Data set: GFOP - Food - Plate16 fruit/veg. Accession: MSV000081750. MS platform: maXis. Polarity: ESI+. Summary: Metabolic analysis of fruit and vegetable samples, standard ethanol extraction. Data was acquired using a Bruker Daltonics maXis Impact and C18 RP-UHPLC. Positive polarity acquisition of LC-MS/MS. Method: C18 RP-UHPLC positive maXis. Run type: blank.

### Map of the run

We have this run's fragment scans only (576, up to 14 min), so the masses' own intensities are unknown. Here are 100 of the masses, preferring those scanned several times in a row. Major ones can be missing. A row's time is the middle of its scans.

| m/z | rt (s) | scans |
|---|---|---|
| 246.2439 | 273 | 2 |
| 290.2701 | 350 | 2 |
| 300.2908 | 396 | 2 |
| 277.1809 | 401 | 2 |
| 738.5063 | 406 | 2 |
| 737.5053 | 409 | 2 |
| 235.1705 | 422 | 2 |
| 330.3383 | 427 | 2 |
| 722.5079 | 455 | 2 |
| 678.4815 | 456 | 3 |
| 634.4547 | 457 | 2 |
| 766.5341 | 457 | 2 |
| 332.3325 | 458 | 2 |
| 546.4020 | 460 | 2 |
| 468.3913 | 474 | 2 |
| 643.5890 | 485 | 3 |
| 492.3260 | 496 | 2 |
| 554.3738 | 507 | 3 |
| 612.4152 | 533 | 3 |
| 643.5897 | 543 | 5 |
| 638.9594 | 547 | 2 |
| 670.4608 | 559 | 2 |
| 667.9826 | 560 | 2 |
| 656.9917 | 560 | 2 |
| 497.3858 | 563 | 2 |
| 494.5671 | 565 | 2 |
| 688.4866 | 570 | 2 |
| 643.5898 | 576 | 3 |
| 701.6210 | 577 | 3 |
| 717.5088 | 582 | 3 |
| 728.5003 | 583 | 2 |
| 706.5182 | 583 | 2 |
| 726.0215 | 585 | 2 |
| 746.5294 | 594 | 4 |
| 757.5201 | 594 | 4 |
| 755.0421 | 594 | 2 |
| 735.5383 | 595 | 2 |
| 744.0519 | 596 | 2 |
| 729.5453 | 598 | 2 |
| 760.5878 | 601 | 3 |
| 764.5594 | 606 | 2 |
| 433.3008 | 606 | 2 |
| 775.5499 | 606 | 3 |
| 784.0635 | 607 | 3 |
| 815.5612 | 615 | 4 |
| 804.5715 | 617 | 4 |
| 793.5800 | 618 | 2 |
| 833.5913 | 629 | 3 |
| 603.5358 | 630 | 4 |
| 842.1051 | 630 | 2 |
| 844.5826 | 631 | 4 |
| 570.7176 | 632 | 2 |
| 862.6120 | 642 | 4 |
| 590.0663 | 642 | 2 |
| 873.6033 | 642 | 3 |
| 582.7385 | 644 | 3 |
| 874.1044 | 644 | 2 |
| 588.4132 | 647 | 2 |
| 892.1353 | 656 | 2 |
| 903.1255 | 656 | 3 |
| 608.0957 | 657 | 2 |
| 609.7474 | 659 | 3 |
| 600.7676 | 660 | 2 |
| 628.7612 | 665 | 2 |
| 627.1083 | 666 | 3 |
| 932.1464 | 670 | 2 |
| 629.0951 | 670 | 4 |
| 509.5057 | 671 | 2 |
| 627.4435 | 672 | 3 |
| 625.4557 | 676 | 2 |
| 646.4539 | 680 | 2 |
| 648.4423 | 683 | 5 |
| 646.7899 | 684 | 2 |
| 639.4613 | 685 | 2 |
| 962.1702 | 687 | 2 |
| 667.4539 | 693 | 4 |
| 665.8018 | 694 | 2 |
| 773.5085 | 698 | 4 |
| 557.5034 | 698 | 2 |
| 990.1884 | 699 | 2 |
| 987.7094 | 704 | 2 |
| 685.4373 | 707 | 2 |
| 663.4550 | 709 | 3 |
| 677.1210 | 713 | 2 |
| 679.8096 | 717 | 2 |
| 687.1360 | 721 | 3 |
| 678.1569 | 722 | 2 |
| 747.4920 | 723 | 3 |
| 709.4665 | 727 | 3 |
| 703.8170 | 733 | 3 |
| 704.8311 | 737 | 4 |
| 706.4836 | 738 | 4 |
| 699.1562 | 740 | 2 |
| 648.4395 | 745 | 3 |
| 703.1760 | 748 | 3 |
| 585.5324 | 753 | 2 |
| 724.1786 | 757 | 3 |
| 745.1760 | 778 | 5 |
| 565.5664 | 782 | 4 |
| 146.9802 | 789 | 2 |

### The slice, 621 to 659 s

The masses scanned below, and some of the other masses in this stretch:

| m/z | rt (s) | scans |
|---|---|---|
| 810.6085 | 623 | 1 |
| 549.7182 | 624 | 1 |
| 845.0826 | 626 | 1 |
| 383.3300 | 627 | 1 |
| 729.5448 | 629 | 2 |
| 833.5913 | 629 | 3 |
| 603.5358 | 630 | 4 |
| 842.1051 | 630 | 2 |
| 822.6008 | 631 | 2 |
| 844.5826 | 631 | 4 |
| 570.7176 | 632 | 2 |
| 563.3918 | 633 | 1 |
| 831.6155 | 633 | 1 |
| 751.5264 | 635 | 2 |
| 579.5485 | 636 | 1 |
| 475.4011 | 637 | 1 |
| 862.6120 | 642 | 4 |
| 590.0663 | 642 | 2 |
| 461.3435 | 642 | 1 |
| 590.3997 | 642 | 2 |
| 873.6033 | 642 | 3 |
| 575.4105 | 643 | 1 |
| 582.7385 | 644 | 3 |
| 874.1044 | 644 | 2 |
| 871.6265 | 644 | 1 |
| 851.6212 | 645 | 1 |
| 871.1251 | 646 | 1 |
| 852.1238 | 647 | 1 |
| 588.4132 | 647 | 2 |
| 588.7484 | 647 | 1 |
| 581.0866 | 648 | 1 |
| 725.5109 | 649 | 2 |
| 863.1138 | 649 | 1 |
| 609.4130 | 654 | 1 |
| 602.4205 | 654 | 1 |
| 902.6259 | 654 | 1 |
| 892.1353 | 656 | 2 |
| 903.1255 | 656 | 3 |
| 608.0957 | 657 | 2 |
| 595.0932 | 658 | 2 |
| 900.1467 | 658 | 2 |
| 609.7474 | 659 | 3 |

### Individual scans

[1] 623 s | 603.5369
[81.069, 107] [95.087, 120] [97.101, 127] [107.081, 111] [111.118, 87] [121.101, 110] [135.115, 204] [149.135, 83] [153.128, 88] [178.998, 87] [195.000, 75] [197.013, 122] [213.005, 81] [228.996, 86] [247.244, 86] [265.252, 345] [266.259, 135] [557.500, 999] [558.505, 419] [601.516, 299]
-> By mass alone: 153.128 C10H17O+, 121.101 C9H13+, 111.118 C8H15+, 107.081 C3H11N2O2+, 97.101 C7H13+, 81.069 C6H9+. No confident formula. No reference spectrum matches.

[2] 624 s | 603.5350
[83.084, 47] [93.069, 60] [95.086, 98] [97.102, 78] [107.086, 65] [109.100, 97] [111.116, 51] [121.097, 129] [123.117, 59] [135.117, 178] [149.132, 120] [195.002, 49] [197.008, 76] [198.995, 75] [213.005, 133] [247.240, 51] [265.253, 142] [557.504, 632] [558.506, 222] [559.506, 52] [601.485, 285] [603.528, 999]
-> By mass alone: 149.132 C11H17+, 135.117 C10H15+, 123.117 C9H15+, 121.097 C4H13N2O2+, 111.116 C8H15+, 107.086 C8H11+, 95.086 C7H11+, 93.069 C7H9+. No confident formula. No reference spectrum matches.

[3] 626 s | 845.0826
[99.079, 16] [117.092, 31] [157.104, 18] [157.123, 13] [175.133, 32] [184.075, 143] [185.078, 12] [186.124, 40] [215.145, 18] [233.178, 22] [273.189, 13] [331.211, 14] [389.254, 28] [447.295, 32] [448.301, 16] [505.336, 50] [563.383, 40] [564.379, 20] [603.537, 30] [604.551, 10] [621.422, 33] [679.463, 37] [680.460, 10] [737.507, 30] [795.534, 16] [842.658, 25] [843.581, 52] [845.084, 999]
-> By mass alone: 117.092 C6H13O2+. No confident formula. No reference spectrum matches.

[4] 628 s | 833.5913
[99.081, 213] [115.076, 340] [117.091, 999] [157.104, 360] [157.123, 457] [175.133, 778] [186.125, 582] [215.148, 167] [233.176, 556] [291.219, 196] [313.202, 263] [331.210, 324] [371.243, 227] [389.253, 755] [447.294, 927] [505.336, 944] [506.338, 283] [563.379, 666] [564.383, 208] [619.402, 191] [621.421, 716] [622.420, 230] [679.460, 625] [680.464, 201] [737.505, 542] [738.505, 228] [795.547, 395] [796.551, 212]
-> By mass alone: 157.123 C9H17O2+, 115.076 C6H11O2+, 99.081 C6H11O+. No confident formula. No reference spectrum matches.

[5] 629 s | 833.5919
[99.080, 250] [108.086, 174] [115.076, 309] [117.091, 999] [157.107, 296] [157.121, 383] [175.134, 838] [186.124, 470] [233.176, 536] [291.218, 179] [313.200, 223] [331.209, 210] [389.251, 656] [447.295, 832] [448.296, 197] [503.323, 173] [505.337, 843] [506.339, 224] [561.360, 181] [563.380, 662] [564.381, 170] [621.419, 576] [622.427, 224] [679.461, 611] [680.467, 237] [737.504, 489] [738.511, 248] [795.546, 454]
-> By mass alone: 115.076 C6H11O2+. No confident formula. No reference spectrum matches.

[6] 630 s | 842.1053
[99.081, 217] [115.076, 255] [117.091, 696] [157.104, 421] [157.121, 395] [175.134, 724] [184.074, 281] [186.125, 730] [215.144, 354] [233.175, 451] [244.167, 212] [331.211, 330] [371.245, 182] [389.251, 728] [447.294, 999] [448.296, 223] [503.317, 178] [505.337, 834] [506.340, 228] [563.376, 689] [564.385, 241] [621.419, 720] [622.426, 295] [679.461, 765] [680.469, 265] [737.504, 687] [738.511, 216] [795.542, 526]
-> By mass alone: 117.091 C6H13O2+, 115.076 C6H11O2+, 99.081 C6H11O+. No confident formula. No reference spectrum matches.

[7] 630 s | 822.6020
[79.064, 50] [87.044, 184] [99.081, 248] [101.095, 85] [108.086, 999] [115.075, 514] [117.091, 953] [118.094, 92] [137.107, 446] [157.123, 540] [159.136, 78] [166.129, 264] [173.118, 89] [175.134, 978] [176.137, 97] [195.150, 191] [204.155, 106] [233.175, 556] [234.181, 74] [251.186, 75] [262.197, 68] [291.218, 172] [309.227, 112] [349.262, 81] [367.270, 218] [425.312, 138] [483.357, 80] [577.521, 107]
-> By mass alone: 157.123 C9H17O2+, 137.107 C8H13N2+, 117.091 C6H13O2+, 99.081 C6H11O+, 87.044 C4H7O2+. No confident formula. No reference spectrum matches.

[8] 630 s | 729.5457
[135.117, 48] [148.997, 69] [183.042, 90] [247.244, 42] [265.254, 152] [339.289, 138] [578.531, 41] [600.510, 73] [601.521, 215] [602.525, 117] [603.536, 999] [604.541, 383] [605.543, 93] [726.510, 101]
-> [M+H]+ of C41H77O8P; a weak lead is CCCCCC=CCC=CCCCCCCCC(=O)OC(COC(=O)CCCCCCCCCCCCCCCCC)COP(=O)(O)OCC or something close to it. Estimated probability 0.54.
Peaks: 603.536 C39H71O4+; 602.525 C39H70O4+•; 601.521 C39H69O4+; 339.289 C21H39O3+; 183.042 C5H12O5P+; 135.117 C10H15+

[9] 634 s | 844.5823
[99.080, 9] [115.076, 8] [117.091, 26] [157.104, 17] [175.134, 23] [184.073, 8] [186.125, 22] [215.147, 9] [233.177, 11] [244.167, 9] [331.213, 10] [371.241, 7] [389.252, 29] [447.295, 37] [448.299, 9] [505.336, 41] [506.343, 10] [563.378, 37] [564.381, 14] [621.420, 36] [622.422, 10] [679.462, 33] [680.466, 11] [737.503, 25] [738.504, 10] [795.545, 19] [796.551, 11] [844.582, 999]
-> By mass alone: 117.091 C6H13O2+, 115.076 C6H11O2+. No confident formula. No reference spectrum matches.

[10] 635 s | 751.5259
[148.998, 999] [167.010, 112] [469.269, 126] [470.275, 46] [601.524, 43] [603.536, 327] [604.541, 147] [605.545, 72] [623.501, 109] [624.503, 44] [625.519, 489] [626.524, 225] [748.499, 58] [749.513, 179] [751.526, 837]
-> Likely formula C41H77O8P ([M+Na]+, ion C41H77NaO8P+). Estimated probability 0.99.
Peaks: 751.526 precursor; 603.536 C39H71O4+; 148.998 C2H7NaO4P+

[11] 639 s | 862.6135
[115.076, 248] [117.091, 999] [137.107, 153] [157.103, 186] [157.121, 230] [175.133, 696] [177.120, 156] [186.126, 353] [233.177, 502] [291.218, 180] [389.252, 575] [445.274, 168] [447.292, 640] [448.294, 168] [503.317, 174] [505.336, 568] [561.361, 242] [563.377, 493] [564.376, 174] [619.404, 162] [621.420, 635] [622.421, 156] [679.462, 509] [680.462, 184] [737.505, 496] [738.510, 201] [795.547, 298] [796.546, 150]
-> By mass alone: 137.107 C8H13N2+, 115.076 C6H11O2+. No confident formula. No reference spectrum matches.

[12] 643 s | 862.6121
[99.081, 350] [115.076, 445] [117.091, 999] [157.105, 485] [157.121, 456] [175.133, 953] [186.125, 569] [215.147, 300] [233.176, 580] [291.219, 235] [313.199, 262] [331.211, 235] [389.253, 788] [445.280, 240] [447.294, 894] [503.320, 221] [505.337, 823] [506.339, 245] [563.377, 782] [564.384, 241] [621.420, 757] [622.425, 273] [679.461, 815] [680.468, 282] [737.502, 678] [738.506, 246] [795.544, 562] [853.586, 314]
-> By mass alone: 117.091 C6H13O2+, 115.076 C6H11O2+, 99.081 C6H11O+. No confident formula. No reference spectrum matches.

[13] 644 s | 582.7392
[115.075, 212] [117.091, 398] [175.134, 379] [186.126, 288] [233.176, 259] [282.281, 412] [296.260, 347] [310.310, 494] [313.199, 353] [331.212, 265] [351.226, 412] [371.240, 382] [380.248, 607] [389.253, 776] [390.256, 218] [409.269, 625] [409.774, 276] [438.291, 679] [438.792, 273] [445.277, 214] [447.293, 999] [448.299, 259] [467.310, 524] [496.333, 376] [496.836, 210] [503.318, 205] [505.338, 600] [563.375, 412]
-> By mass alone: 115.075 C6H11O2+. No confident formula. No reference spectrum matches.

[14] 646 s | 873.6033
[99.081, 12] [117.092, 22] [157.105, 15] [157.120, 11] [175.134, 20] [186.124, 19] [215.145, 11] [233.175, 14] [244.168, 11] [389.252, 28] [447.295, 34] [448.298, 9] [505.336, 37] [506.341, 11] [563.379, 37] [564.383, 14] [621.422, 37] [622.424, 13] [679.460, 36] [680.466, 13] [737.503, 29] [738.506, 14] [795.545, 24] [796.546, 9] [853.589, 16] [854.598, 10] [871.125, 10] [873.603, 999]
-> By mass alone: 117.092 C6H13O2+, 99.081 C6H11O+. No confident formula. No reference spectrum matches.

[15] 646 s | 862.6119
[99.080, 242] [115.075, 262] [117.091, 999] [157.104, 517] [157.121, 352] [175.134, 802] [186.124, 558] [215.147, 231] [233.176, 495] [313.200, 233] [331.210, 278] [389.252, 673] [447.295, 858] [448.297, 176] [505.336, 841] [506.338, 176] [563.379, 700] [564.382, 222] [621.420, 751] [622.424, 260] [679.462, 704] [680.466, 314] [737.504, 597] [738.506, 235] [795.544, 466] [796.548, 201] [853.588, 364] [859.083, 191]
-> No confident formula. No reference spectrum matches.

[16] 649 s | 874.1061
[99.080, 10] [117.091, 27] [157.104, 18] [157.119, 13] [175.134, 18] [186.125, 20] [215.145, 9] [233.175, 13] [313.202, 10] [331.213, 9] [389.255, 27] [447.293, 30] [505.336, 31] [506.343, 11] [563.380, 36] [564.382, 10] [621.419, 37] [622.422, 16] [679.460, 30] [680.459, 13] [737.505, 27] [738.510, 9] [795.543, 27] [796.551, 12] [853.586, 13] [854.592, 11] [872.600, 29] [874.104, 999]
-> By mass alone: 99.080 C6H11O+. No confident formula. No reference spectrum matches.

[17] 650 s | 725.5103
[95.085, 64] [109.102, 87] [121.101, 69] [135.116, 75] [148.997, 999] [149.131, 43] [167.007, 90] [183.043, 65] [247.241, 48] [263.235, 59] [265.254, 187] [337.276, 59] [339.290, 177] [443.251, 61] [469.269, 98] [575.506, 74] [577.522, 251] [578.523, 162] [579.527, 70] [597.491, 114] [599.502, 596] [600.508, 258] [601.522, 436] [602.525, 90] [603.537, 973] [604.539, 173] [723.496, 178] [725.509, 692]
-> Composition C41H74O8P+; not identified further. This scan alone may not settle the call. Estimated probability 0.96.
Peaks: 725.509 precursor; 603.537 C39H71O4+; 599.502 C39H67O4+; 577.522 C37H69O4+; 575.506 C37H67O4+; 469.269 C25H42O6P+; 339.290 C21H39O3+; 265.254 C18H33O+; 247.241 C18H31+; 135.116 C10H15+; 121.101 C9H13+; 109.102 C8H13+; 95.085 C7H11+

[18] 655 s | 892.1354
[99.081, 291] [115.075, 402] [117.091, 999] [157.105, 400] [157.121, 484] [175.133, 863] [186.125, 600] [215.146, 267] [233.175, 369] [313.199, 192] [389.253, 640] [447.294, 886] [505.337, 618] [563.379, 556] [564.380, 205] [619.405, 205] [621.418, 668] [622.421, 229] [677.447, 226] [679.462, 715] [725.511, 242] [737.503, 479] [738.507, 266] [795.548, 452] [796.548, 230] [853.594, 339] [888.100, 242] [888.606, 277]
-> By mass alone: 117.091 C6H13O2+, 99.081 C6H11O+. No confident formula. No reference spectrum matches.

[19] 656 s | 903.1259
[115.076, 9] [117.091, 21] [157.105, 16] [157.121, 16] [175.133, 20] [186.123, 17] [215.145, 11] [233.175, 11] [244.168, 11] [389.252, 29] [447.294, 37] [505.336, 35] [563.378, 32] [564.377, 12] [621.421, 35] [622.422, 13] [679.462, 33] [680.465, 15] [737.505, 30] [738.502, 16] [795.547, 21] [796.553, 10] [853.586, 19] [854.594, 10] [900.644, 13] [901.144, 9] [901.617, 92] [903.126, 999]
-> By mass alone: 115.076 C6H11O2+. No confident formula. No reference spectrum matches.

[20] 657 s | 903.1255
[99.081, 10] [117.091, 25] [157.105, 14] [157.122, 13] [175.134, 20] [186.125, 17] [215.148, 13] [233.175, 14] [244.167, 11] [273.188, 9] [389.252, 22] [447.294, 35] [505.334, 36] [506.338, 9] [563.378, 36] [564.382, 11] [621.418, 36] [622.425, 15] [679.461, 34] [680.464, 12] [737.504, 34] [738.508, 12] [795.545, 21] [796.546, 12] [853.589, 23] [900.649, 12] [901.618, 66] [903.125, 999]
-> By mass alone: 157.122 C9H17O2+, 117.091 C6H13O2+, 99.081 C6H11O+. No confident formula. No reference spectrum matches.

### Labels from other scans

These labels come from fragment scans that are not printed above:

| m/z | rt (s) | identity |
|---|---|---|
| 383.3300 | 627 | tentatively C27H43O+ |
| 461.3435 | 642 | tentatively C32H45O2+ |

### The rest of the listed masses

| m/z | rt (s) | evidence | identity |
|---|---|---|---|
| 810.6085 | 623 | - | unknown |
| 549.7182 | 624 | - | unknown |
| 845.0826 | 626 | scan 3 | unknown |
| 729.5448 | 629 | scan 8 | tentatively CCCCCC=CCC=CCCCCCCCC(=O)OC(COC(=O)CCCCCCCCCCCCCCCCC)COP(=O)(O)OCC or an isomer, C41H77O8P [M+H]+ |
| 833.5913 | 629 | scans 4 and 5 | unknown |
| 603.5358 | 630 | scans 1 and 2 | unknown |
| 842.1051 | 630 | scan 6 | unknown |
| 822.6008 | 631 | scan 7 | unknown |
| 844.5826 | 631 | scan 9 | unknown |
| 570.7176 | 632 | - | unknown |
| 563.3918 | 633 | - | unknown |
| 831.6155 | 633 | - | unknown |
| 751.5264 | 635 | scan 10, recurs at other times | probably C41H77O8P [M+Na]+ (perhaps background, or a peak's tail) |
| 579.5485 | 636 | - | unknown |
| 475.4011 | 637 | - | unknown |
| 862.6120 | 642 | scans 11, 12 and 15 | unknown |
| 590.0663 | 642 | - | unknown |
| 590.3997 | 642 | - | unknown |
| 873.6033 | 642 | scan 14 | unknown |
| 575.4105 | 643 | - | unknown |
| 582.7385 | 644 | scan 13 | unknown |
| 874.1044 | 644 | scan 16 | unknown |
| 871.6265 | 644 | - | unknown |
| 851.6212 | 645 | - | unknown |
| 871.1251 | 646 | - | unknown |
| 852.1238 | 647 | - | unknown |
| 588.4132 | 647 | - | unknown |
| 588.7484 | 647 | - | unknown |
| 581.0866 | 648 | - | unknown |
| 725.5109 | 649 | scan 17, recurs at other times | probably C41H74O8P+ (perhaps background, or a peak's tail) |
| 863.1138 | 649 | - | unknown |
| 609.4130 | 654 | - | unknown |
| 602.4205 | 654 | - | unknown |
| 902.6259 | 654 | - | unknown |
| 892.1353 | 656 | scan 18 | unknown |
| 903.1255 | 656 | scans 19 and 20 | unknown |
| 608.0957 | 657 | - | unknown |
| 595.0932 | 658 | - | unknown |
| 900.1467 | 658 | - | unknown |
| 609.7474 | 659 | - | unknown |